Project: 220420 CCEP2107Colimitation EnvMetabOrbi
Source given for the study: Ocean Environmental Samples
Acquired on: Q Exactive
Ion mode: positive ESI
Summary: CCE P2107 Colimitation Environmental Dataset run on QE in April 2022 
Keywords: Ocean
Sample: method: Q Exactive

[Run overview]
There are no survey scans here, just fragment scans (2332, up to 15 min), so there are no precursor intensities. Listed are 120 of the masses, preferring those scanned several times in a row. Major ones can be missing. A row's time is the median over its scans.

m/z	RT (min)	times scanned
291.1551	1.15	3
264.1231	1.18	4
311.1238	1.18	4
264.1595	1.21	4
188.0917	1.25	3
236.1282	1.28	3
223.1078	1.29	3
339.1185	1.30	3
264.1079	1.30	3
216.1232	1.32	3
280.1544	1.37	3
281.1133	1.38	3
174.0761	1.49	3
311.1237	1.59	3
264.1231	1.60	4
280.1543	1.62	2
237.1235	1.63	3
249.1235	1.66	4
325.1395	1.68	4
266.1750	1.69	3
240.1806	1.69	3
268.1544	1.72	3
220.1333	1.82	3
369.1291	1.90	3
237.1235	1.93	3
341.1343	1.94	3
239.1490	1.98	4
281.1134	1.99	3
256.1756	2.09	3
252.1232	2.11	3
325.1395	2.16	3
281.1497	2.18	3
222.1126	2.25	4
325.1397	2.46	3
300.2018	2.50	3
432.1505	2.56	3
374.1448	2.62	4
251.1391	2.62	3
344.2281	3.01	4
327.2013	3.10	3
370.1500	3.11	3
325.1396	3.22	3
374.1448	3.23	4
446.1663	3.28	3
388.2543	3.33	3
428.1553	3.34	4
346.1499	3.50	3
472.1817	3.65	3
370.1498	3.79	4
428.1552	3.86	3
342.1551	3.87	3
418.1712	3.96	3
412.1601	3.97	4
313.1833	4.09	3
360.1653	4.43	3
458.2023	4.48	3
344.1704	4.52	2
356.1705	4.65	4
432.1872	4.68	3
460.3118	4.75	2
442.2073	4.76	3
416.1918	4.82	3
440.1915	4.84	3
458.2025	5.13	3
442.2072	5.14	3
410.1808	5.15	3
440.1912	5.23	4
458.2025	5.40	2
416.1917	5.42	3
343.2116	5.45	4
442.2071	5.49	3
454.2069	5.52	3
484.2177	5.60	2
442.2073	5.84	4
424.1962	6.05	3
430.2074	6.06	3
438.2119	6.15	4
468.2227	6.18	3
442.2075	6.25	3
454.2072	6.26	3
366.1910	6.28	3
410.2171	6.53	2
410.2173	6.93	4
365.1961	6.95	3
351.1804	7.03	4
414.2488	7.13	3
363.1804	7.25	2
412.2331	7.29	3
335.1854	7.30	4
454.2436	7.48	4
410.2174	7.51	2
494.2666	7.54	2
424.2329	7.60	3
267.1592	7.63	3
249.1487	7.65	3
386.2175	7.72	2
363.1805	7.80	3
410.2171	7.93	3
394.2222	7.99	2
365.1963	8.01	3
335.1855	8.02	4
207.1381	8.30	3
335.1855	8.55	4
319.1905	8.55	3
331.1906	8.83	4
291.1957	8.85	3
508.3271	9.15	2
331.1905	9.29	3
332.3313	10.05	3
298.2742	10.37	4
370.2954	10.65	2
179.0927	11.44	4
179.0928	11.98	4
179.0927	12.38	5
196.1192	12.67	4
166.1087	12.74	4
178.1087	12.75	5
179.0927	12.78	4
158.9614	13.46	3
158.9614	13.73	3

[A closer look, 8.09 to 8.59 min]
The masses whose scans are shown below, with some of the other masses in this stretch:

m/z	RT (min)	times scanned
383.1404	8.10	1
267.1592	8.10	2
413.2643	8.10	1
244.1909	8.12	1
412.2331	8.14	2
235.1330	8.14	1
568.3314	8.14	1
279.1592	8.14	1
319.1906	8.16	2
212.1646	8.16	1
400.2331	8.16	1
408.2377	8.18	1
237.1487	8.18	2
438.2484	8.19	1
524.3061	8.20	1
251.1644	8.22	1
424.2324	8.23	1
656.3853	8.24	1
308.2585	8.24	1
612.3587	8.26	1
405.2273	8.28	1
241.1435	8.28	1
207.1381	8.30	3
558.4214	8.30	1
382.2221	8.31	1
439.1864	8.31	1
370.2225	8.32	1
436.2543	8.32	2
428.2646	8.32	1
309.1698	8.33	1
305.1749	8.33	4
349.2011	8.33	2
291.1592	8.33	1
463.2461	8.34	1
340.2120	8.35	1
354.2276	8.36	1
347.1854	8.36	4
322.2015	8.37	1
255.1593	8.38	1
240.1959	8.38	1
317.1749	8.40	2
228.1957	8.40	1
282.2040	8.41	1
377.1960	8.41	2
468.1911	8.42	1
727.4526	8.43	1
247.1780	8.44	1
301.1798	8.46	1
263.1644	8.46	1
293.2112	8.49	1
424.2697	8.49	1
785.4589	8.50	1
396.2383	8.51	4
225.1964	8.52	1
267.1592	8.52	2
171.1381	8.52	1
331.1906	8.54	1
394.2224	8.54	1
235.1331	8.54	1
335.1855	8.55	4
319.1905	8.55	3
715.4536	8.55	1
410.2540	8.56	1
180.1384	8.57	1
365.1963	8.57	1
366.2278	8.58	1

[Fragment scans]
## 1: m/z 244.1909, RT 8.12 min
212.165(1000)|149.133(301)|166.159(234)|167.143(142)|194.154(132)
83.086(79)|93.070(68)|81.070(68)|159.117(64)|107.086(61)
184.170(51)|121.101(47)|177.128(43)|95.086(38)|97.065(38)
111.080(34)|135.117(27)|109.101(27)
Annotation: Ion C13H26NO3+, likely [M+H]+ of C13H25NO3; structure open. Confidence 1.00.
Assigned peaks:
212.165 C12H22NO2+ loss of CH4O
194.154 C12H20NO+
184.170 C11H22NO+ loss of C2H4O2
177.128 C12H17O+
167.143 C11H19O+ loss of C2H7NO2
166.159 C11H20N+ loss of C2H6O3
159.117 C12H15+
149.133 C11H17+
107.086 C8H11+
93.070 C7H9+
83.086 C6H11+
81.070 C6H9+

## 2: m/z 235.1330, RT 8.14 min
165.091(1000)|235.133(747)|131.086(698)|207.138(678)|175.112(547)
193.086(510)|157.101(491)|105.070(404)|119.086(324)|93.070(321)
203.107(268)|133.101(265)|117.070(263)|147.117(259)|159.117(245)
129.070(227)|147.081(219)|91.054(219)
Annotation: The ion is C14H19O3+. Confidence 1.00.
Assigned peaks:
235.133 C14H19O3+ (precursor)
207.138 C13H19O2+ loss of CO
203.107 C13H15O2+ loss of CH4O
193.086 C11H13O3+ loss of C3H6
175.112 C12H15O+ loss of C2H4O2
165.091 C10H13O2+ loss of C4H6O
159.117 C12H15+ loss of C2H4O3
157.101 C12H13+ loss of C2H6O3
147.117 C11H15+ loss of C3H4O3
147.081 C10H11O+ loss of C4H8O2
131.086 C10H11+
129.070 C10H9+
119.086 C9H11+
117.070 C9H9+
105.070 C8H9+
93.070 C7H9+
91.054 C7H7+

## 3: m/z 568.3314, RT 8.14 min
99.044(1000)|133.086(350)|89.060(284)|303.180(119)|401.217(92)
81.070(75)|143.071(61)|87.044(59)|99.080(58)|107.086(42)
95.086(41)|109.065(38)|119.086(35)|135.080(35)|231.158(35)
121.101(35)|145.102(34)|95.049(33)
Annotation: Ion C26H50NO12+, likely [M+NH4]+ of C26H46O12; structure open. Confidence 0.95.
Assigned peaks:
303.180 C15H27O6+
143.071 C7H11O3+
107.086 C8H11+
99.080 C6H11O+
99.044 C5H7O2+
95.086 C7H11+
89.060 C4H9O2+
87.044 C4H7O2+
81.070 C6H9+

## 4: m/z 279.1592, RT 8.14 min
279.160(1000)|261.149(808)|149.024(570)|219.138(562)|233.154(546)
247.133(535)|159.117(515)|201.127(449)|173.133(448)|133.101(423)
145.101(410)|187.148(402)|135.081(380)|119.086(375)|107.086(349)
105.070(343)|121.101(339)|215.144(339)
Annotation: Ion C16H23O4+, likely [M+H]+ of C16H22O4; structure open. Confidence 0.93.
Assigned peaks:
279.160 C16H23O4+ (precursor)
261.149 C16H21O3+ loss of H2O
247.133 C15H19O3+ loss of CH4O
233.154 C15H21O2+ loss of CH2O2
219.138 C14H19O2+ loss of C2H4O2
215.144 C15H19O+ loss of CH2O2 + H2O
201.127 C14H17O+ loss of C2H6O3
187.148 C14H19+ loss of C2H4O4
173.133 C13H17+
159.117 C12H15+
149.024 C8H5O3+
119.086 C9H11+
107.086 C8H11+
105.070 C8H9+

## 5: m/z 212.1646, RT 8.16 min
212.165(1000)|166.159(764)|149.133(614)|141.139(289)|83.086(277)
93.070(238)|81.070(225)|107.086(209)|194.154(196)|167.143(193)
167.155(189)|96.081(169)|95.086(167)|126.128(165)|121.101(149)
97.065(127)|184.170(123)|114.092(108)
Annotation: The ion is C12H22NO2+. Confidence 0.99.
Assigned peaks:
212.165 C12H22NO2+ (precursor)
194.154 C12H20NO+ loss of H2O
184.170 C11H22NO+ loss of CO
167.143 C11H19O+ loss of CH3NO
166.159 C11H20N+ loss of CH2O2
149.133 C11H17+ loss of CH5NO2
126.128 C8H16N+ loss of C4H6O2
114.092 C6H12NO+ loss of C6H10O
107.086 C8H11+
97.065 C6H9O+
96.081 C6H10N+
95.086 C7H11+
93.070 C7H9+
83.086 C6H11+
81.070 C6H9+

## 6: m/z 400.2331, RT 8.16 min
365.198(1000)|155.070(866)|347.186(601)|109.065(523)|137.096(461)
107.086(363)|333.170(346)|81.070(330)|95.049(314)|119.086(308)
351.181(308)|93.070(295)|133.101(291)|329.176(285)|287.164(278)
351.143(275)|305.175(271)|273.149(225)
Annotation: Ion C20H34NO7+, likely [M+NH4]+ of C20H30O7; structure open. Confidence 0.99.
Assigned peaks:
351.181 C19H27O6+
347.186 C20H27O5+ loss of 2 H2O + NH3
333.170 C19H25O5+
329.176 C20H25O4+
305.175 C18H25O4+
287.164 C18H23O3+
273.149 C17H21O3+
155.070 C8H11O3+
137.096 C9H13O+
119.086 C9H11+
109.065 C7H9O+
107.086 C8H11+
95.049 C6H7O+
93.070 C7H9+
81.070 C6H9+

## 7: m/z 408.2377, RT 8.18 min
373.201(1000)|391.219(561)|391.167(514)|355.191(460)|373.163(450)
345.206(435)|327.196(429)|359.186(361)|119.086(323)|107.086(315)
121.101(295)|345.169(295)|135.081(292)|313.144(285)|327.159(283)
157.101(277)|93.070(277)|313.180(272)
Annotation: Ion C22H34NO6+, likely [M+NH4]+ of C22H30O6; structure open. Confidence 0.92.
Assigned peaks:
373.201 C22H29O5+ loss of H2O + NH3
359.186 C21H27O5+
355.191 C22H27O4+ loss of 2 H2O + NH3
345.206 C21H29O4+ loss of CH5NO2
345.169 C20H25O5+
327.196 C21H27O3+
327.159 C20H23O4+
313.180 C20H25O3+
313.144 C19H21O4+
157.101 C12H13+
119.086 C9H11+
107.086 C8H11+
93.070 C7H9+

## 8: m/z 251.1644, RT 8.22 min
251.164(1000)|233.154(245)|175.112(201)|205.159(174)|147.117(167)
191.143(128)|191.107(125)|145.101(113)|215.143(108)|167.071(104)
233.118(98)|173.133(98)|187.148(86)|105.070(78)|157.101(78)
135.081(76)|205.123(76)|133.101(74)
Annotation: Ion C15H23O3+, likely [M+H]+ of C15H22O3; structure open. Confidence 0.88.
Assigned peaks:
251.164 C15H23O3+ (precursor)
233.154 C15H21O2+ loss of H2O
215.143 C15H19O+ loss of 2 H2O
205.159 C14H21O+ loss of CH2O2
205.123 C13H17O2+ loss of C2H6O
191.143 C13H19O+ loss of C2H4O2
191.107 C12H15O2+ loss of C3H8O
187.148 C14H19+ loss of CH2O2 + H2O
175.112 C12H15O+ loss of C3H8O2
173.133 C13H17+ loss of C2H6O3
167.071 C9H11O3+ loss of C6H12
157.101 C12H13+
147.117 C11H15+
105.070 C8H9+

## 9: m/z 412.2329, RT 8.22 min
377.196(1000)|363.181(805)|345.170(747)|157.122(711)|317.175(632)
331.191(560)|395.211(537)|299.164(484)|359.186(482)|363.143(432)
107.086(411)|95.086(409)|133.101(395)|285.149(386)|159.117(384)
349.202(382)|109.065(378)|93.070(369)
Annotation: Ion C21H34NO7+, likely [M+NH4]+ of C21H30O7; structure open. Confidence 0.99.
Assigned peaks:
377.196 C21H29O6+ loss of H2O + NH3
363.181 C20H27O6+
359.186 C21H27O5+ loss of 2 H2O + NH3
349.202 C20H29O5+ loss of CH5NO2
345.170 C20H25O5+
331.191 C20H27O4+
317.175 C19H25O4+
299.164 C19H23O3+
285.149 C18H21O3+
159.117 C12H15+
157.122 C9H17O2+
109.065 C7H9O+
107.086 C8H11+
95.086 C7H11+
93.070 C7H9+

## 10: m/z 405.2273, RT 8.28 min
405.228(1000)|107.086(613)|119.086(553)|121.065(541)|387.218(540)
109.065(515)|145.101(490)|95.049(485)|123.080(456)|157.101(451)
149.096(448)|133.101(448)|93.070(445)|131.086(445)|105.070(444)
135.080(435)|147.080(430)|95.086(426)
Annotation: The ion is C23H33O6+. Confidence 0.99.
Assigned peaks:
405.228 C23H33O6+ (precursor)
387.218 C23H31O5+ loss of H2O
157.101 C12H13+
149.096 C10H13O+
147.080 C10H11O+
131.086 C10H11+
123.080 C8H11O+
121.065 C8H9O+
119.086 C9H11+
109.065 C7H9O+
107.086 C8H11+
105.070 C8H9+
95.086 C7H11+
95.049 C6H7O+
93.070 C7H9+

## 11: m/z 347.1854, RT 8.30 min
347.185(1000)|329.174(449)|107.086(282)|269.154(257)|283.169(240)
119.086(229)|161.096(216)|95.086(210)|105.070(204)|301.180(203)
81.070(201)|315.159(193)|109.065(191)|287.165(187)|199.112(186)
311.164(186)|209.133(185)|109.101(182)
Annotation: The ion is C20H27O5+. Confidence 1.00.
Assigned peaks:
347.185 C20H27O5+ (precursor)
329.174 C20H25O4+ loss of H2O
315.159 C19H23O4+ loss of CH4O
311.164 C20H23O3+ loss of 2 H2O
301.180 C19H25O3+ loss of CH2O2
287.165 C18H23O3+ loss of C2H4O2
283.169 C19H23O2+ loss of CH2O2 + H2O
269.154 C18H21O2+ loss of C2H6O3
209.133 C16H17+
199.112 C14H15O+
161.096 C11H13O+
119.086 C9H11+
109.101 C8H13+
109.065 C7H9O+
107.086 C8H11+
105.070 C8H9+
95.086 C7H11+
81.070 C6H9+

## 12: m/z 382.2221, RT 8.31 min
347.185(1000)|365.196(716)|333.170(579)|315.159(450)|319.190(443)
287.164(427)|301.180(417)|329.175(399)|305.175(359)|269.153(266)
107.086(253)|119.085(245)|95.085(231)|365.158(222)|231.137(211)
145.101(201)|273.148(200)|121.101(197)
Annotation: Ion C20H32NO6+, likely [M+NH4]+ of C20H28O6; structure open. Confidence 0.98.
Assigned peaks:
365.196 C20H29O6+ loss of NH3
347.185 C20H27O5+ loss of H2O + NH3
333.170 C19H25O5+
329.175 C20H25O4+ loss of 2 H2O + NH3
319.190 C19H27O4+ loss of CH5NO2
315.159 C19H23O4+
305.175 C18H25O4+ loss of C2H7NO2
301.180 C19H25O3+
287.164 C18H23O3+
273.148 C17H21O3+
269.153 C18H21O2+
231.137 C15H19O2+
119.085 C9H11+
107.086 C8H11+
95.085 C7H11+

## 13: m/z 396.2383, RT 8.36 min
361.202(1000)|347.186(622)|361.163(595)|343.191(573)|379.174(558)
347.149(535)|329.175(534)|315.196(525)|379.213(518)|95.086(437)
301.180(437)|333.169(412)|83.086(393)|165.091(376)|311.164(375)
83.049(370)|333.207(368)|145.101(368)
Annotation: Ion C21H34NO6+, likely [M+NH4]+ of C21H30O6; structure open. Confidence 0.98.
Assigned peaks:
379.213 C21H31O6+ loss of NH3
361.202 C21H29O5+ loss of H2O + NH3
347.186 C20H27O5+
343.191 C21H27O4+ loss of 2 H2O + NH3
333.207 C20H29O4+ loss of CH5NO2
333.169 C19H25O5+
329.175 C20H25O4+
315.196 C20H27O3+
311.164 C20H23O3+
301.180 C19H25O3+
165.091 C10H13O2+
95.086 C7H11+
83.086 C6H11+
83.049 C5H7O+

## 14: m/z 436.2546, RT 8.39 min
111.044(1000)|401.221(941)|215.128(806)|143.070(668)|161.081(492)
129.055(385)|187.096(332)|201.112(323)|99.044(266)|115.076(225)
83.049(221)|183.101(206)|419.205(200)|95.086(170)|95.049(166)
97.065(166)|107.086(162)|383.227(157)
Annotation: Ion C20H38NO9+, likely [M+NH4]+ of C20H34O9; structure open. Confidence 0.97.
Assigned peaks:
383.227 C17H35O9+ loss of C3H3N
215.128 C11H19O4+
201.112 C10H17O4+
187.096 C9H15O4+
183.101 C10H15O3+
161.081 C7H13O4+
143.070 C7H11O3+
129.055 C6H9O3+
115.076 C6H11O2+
111.044 C6H7O2+
107.086 C8H11+
99.044 C5H7O2+
97.065 C6H9O+
95.086 C7H11+
95.049 C6H7O+
83.049 C5H7O+

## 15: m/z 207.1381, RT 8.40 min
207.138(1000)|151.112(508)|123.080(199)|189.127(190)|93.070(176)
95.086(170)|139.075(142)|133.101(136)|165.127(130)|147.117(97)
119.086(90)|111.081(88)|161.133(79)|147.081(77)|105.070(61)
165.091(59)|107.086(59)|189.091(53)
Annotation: The ion is C13H19O2+. Confidence 1.00.
Assigned peaks:
207.138 C13H19O2+ (precursor)
189.127 C13H17O+ loss of H2O
165.127 C11H17O+ loss of C2H2O
165.091 C10H13O2+ loss of C3H6
161.133 C12H17+ loss of CH2O2
151.112 C10H15O+ loss of C3H4O
147.117 C11H15+ loss of C2H4O2
147.081 C10H11O+ loss of C3H8O
139.075 C8H11O2+ loss of C5H8
123.080 C8H11O+ loss of C5H8O
119.086 C9H11+ loss of C4H8O2
111.081 C7H11O+ loss of C6H8O
107.086 C8H11+
105.070 C8H9+
95.086 C7H11+
93.070 C7H9+

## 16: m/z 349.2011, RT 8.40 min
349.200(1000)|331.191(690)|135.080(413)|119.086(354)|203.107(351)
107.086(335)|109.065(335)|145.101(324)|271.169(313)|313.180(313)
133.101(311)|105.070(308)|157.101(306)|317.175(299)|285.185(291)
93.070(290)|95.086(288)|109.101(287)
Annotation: The ion is C20H29O5+. Confidence 0.99.
Assigned peaks:
349.200 C20H29O5+ (precursor)
331.191 C20H27O4+ loss of H2O
317.175 C19H25O4+ loss of CH4O
313.180 C20H25O3+ loss of 2 H2O
285.185 C19H25O2+ loss of CH2O2 + H2O
271.169 C18H23O2+ loss of C2H6O3
203.107 C13H15O2+
157.101 C12H13+
119.086 C9H11+
109.101 C8H13+
109.065 C7H9O+
107.086 C8H11+
105.070 C8H9+
95.086 C7H11+
93.070 C7H9+

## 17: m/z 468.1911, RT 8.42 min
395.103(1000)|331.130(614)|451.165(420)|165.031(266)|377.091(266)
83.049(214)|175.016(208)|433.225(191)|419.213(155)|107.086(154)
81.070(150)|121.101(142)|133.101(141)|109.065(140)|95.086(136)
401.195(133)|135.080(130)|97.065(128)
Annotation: Losses from the precursor: NH3 to 451.165. Small ions: 109.065 C7H9O+, 107.086 C8H11+, 97.065 C6H9O+, 95.086 C7H11+, 83.049 C5H7O+, 81.070 C6H9+. Formula candidates: C19H36NO8P2+ 0.10.

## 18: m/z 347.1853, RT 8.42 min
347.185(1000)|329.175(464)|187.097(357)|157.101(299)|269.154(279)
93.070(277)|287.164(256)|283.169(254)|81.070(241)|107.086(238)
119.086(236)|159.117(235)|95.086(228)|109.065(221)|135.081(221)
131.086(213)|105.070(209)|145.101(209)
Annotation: The ion is C20H27O5+. Confidence 1.00.
Assigned peaks:
347.185 C20H27O5+ (precursor)
329.175 C20H25O4+ loss of H2O
287.164 C18H23O3+ loss of C2H4O2
283.169 C19H23O2+ loss of CH2O2 + H2O
269.154 C18H21O2+ loss of C2H6O3
187.097 C9H15O4+
159.117 C12H15+
157.101 C12H13+
131.086 C10H11+
119.086 C9H11+
109.065 C7H9O+
107.086 C8H11+
105.070 C8H9+
95.086 C7H11+
93.070 C7H9+
81.070 C6H9+

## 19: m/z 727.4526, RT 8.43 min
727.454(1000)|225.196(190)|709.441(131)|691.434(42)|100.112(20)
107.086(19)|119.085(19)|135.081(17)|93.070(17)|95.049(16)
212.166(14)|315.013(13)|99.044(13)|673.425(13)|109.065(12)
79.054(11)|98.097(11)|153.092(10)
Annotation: Best ion formula, uncertain: C41H63N2O9+. Confidence 0.58.
Assigned peaks:
727.454 C41H63N2O9+ (precursor)
709.441 C41H61N2O8+ loss of H2O
691.434 C41H59N2O7+ loss of 2 H2O
225.196 C13H25N2O+
212.166 C12H22NO2+
153.092 C9H13O2+
119.085 C9H11+
109.065 C7H9O+
107.086 C8H11+
100.112 C6H14N+
99.044 C5H7O2+
98.097 C6H12N+
95.049 C6H7O+
93.070 C7H9+
79.054 C6H7+

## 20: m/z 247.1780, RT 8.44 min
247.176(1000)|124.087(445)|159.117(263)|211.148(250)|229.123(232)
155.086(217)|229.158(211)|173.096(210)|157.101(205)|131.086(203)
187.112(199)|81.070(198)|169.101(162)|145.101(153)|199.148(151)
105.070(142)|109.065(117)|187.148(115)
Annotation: Small ions: 109.065 C7H9O+, 81.070 C6H9+.

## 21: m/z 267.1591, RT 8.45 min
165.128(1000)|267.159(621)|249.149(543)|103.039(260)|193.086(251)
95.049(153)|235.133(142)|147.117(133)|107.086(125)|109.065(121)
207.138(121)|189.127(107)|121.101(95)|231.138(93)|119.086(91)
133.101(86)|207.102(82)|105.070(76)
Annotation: The ion is C15H23O4+. Confidence 1.00.
Assigned peaks:
267.159 C15H23O4+ (precursor)
249.149 C15H21O3+ loss of H2O
235.133 C14H19O3+ loss of CH4O
231.138 C15H19O2+ loss of 2 H2O
207.138 C13H19O2+ loss of C2H4O2
207.102 C12H15O3+ loss of C3H8O
193.086 C11H13O3+ loss of C4H10O
189.127 C13H17O+ loss of C2H6O3
165.128 C11H17O+
147.117 C11H15+
119.086 C9H11+
109.065 C7H9O+
107.086 C8H11+
105.070 C8H9+
103.039 C4H7O3+
95.049 C6H7O+

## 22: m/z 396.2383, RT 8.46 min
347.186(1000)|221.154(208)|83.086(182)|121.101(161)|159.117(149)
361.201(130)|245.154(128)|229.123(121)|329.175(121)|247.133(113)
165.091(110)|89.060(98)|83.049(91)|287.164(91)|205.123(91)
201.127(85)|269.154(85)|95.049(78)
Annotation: Ion C21H34NO6+, likely [M+NH4]+ of C21H30O6; structure open. Confidence 0.97.
Assigned peaks:
361.201 C21H29O5+ loss of H2O + NH3
347.186 C20H27O5+
329.175 C20H25O4+
287.164 C18H23O3+
269.154 C18H21O2+
247.133 C15H19O3+
245.154 C16H21O2+
221.154 C14H21O2+
205.123 C13H17O2+
201.127 C14H17O+
165.091 C10H13O2+
159.117 C12H15+
95.049 C6H7O+
83.086 C6H11+
83.049 C5H7O+

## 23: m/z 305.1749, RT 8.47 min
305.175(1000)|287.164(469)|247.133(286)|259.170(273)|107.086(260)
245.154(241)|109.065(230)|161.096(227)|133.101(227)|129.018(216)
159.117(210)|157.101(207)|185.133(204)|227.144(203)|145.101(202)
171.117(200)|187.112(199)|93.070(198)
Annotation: The ion is C18H25O4+. Confidence 1.00.
Assigned peaks:
305.175 C18H25O4+ (precursor)
287.164 C18H23O3+ loss of H2O
259.170 C17H23O2+ loss of CH2O2
247.133 C15H19O3+ loss of C3H6O
245.154 C16H21O2+ loss of C2H4O2
227.144 C16H19O+ loss of C2H6O3
187.112 C13H15O+
185.133 C14H17+
171.117 C13H15+
161.096 C11H13O+
159.117 C12H15+
157.101 C12H13+
129.018 C5H5O4+
109.065 C7H9O+
107.086 C8H11+
93.070 C7H9+

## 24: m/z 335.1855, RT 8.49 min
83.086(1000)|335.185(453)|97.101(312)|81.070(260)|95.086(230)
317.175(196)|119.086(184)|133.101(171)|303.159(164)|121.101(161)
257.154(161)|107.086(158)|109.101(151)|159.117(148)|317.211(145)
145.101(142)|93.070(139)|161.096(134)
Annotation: The ion is C19H27O5+. Confidence 1.00.
Assigned peaks:
335.185 C19H27O5+ (precursor)
317.175 C19H25O4+ loss of H2O
303.159 C18H23O4+ loss of CH4O
257.154 C17H21O2+ loss of C2H6O3
161.096 C11H13O+
159.117 C12H15+
119.086 C9H11+
109.101 C8H13+
107.086 C8H11+
97.101 C7H13+
95.086 C7H11+
93.070 C7H9+
83.086 C6H11+
81.070 C6H9+

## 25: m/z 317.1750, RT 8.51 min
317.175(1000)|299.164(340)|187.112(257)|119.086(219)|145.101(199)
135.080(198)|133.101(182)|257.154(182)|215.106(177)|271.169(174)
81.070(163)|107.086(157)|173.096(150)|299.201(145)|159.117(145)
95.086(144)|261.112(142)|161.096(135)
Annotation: The ion is C19H25O4+. Confidence 0.99.
Assigned peaks:
317.175 C19H25O4+ (precursor)
299.164 C19H23O3+ loss of H2O
271.169 C18H23O2+ loss of CH2O2
261.112 C15H17O4+ loss of C4H8
257.154 C17H21O2+ loss of C2H4O2
215.106 C14H15O2+
187.112 C13H15O+
173.096 C12H13O+
161.096 C11H13O+
159.117 C12H15+
119.086 C9H11+
107.086 C8H11+
95.086 C7H11+
81.070 C6H9+

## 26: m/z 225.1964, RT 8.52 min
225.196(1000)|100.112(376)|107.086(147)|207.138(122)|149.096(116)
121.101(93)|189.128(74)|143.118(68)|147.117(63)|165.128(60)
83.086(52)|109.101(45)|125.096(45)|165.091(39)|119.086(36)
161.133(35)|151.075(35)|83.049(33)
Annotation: [M+H]+ of C13H24N2O; best candidate, uncertain: Dicyclohexylurea, O=C(NC1CCCCC1)NC1CCCCC1. Confidence 0.69.
Assigned peaks:
225.196 C13H25N2O+ (precursor)
165.128 C11H17O+ loss of C2H8N2
161.133 C12H17+
147.117 C11H15+
143.118 C7H15N2O+ loss of C6H10
125.096 C8H13O+
119.086 C9H11+
109.101 C8H13+
107.086 C8H11+
100.112 C6H14N+
83.086 C6H11+
83.049 C5H7O+
Candidates for C13H24N2O [M+H]+, with the chance of each:
Dicyclohexylurea, O=C(NC1CCCCC1)NC1CCCCC1 (0.69)
none of these (0.31)

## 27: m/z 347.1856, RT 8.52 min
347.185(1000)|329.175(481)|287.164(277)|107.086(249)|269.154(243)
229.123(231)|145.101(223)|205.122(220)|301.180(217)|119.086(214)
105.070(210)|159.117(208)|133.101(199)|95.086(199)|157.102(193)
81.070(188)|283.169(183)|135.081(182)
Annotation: The ion is C20H27O5+. Confidence 1.00.
Assigned peaks:
347.185 C20H27O5+ (precursor)
329.175 C20H25O4+ loss of H2O
301.180 C19H25O3+ loss of CH2O2
287.164 C18H23O3+ loss of C2H4O2
283.169 C19H23O2+ loss of CH2O2 + H2O
269.154 C18H21O2+ loss of C2H6O3
229.123 C15H17O2+
205.122 C13H17O2+
159.117 C12H15+
157.102 C12H13+
119.086 C9H11+
107.086 C8H11+
105.070 C8H9+
95.086 C7H11+
81.070 C6H9+

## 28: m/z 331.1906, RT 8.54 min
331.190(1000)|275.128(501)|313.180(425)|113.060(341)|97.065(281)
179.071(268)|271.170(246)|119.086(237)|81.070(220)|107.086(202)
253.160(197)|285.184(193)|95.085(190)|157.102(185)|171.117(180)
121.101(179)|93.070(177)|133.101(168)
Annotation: The ion is C20H27O4+. Confidence 1.00.
Assigned peaks:
331.190 C20H27O4+ (precursor)
313.180 C20H25O3+ loss of H2O
285.184 C19H25O2+ loss of CH2O2
275.128 C16H19O4+ loss of C4H8
271.170 C18H23O2+ loss of C2H4O2
253.160 C18H21O+ loss of C2H6O3
179.071 C10H11O3+
171.117 C13H15+
157.102 C12H13+
119.086 C9H11+
113.060 C6H9O2+
107.086 C8H11+
97.065 C6H9O+
95.085 C7H11+
93.070 C7H9+
81.070 C6H9+

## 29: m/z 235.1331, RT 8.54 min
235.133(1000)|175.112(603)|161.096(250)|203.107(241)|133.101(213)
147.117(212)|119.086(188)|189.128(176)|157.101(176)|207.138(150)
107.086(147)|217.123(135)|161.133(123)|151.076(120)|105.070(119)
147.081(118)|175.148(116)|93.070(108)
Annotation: The ion is C14H19O3+. Confidence 1.00.
Assigned peaks:
235.133 C14H19O3+ (precursor)
217.123 C14H17O2+ loss of H2O
207.138 C13H19O2+ loss of CO
203.107 C13H15O2+ loss of CH4O
189.128 C13H17O+ loss of CH2O2
175.112 C12H15O+ loss of C2H4O2
161.133 C12H17+ loss of C2H2O3
161.096 C11H13O+ loss of C3H6O2
157.101 C12H13+ loss of C2H6O3
151.076 C9H11O2+ loss of C5H8O
147.117 C11H15+ loss of C3H4O3
147.081 C10H11O+ loss of C4H8O2
119.086 C9H11+
107.086 C8H11+
105.070 C8H9+
93.070 C7H9+

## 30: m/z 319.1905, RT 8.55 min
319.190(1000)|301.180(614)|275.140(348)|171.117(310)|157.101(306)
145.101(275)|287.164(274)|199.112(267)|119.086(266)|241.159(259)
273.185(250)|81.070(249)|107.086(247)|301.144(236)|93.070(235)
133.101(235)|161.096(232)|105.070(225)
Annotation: The ion is C19H27O4+. Confidence 1.00.
Assigned peaks:
319.190 C19H27O4+ (precursor)
301.180 C19H25O3+ loss of H2O
287.164 C18H23O3+ loss of CH4O
273.185 C18H25O2+ loss of CH2O2
241.159 C17H21O+ loss of C2H6O3
199.112 C14H15O+
171.117 C13H15+
161.096 C11H13O+
157.101 C12H13+
119.086 C9H11+
107.086 C8H11+
105.070 C8H9+
93.070 C7H9+
81.070 C6H9+

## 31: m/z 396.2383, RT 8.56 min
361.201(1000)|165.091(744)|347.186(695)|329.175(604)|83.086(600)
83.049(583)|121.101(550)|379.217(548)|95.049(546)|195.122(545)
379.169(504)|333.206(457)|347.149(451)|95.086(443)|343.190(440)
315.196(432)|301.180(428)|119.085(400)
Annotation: Ion C21H34NO6+, likely [M+NH4]+ of C21H30O6; structure open. Confidence 0.97.
Assigned peaks:
361.201 C21H29O5+ loss of H2O + NH3
347.186 C20H27O5+
343.190 C21H27O4+ loss of 2 H2O + NH3
333.206 C20H29O4+ loss of CH5NO2
329.175 C20H25O4+
315.196 C20H27O3+
301.180 C19H25O3+
195.122 C8H19O5+
165.091 C10H13O2+
119.085 C9H11+
95.086 C7H11+
95.049 C6H7O+
83.086 C6H11+
83.049 C5H7O+

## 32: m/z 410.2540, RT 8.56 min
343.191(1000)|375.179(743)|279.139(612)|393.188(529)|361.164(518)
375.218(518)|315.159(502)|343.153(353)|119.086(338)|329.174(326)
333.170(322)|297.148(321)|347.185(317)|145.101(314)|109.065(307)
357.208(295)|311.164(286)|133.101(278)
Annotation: Ion C22H36NO6+, likely [M+NH4]+ of C22H32O6; structure open. Confidence 0.98.
Assigned peaks:
347.185 C20H27O5+
343.191 C21H27O4+
333.170 C19H25O5+
329.174 C20H25O4+
315.159 C19H23O4+
311.164 C20H23O3+
297.148 C19H21O3+
279.139 C19H19O2+
119.086 C9H11+
109.065 C7H9O+

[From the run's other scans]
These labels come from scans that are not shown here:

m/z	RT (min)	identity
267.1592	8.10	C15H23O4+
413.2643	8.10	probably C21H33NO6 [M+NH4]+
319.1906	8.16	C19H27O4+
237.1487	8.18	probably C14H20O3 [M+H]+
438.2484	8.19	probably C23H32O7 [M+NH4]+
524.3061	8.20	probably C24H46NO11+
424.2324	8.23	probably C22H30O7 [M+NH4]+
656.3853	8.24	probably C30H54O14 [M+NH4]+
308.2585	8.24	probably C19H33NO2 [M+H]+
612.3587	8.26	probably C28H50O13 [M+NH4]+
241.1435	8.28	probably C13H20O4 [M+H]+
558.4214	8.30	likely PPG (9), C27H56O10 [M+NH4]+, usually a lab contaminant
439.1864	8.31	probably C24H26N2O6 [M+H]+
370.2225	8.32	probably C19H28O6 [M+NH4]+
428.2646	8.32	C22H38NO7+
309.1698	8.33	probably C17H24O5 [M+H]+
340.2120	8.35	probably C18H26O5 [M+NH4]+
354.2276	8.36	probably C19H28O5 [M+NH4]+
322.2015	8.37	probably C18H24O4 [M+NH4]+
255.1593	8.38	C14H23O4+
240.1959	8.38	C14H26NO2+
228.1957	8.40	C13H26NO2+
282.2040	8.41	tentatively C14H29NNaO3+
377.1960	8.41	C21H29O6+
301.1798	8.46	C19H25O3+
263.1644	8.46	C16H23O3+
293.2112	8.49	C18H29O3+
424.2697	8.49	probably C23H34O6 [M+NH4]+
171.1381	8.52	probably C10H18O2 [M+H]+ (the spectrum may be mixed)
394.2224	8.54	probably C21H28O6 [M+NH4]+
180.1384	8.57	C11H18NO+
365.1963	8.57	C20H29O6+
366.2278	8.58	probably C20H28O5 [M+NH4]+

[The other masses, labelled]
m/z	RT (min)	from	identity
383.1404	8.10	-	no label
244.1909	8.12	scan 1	probably C13H25NO3 [M+H]+
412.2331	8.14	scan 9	probably C21H30O7 [M+NH4]+
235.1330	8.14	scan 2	C14H19O3+
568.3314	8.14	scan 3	probably C26H46O12 [M+NH4]+
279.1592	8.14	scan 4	probably C16H22O4 [M+H]+
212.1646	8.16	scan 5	C12H22NO2+
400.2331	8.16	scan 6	probably C20H30O7 [M+NH4]+
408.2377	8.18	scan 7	probably C22H30O6 [M+NH4]+
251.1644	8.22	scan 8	probably C15H22O3 [M+H]+
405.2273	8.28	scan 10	C23H33O6+
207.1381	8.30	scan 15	C13H19O2+
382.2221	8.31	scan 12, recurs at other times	probably C20H28O6 [M+NH4]+ (perhaps background, or a peak's tail)
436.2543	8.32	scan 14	probably C20H34O9 [M+NH4]+
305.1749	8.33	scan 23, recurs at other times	C18H25O4+ (perhaps background, or a peak's tail)
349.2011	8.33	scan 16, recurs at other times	C20H29O5+ (perhaps background, or a peak's tail)
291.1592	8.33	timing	probably [M+H-H2O]+ of the molecule that gives 309.1698 (C17H24O5)
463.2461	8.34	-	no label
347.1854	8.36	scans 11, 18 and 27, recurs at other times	C20H27O5+ (perhaps background, or a peak's tail)
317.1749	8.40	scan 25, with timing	probably [M+H-2H2O]+ of the molecule that gives 370.2225 (C19H28O6)
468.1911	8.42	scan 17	no label
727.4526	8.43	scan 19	tentatively C41H63N2O9+
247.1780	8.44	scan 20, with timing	probably [M+Na]+ of the molecule that gives 225.1964 (tentatively Dicyclohexylurea), usually a lab contaminant
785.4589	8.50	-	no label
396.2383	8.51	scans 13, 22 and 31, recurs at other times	probably C21H30O6 [M+NH4]+ (perhaps background, or a peak's tail)
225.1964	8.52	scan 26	tentatively Dicyclohexylurea, C13H24N2O [M+H]+, usually a lab contaminant
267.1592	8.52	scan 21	C15H23O4+
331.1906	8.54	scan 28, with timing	probably [M+H-H2O]+ of the molecule that gives 366.2278 (C20H28O5)
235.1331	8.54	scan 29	C14H19O3+
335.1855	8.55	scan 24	C19H27O5+
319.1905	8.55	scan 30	C19H27O4+
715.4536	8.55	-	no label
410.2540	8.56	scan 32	probably C22H32O6 [M+NH4]+

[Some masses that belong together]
- At 8.32 min, 2 masses probably come from one molecule, C19H28O6: 370.2225 [M+NH4]+ and 317.1749 [M+H-2H2O]+.
- At 8.33 min, 2 masses probably come from one molecule, C17H24O5: 309.1698 [M+H]+ and 291.1592 [M+H-H2O]+.
- At 8.52 min, 2 masses probably come from one molecule, tentatively Dicyclohexylurea (C13H24N2O), usually a lab contaminant: 225.1964 [M+H]+ and 247.1780 [M+Na]+.
- At 8.58 min, 2 masses probably come from one molecule, C20H28O5: 366.2278 [M+NH4]+ and 331.1906 [M+H-H2O]+.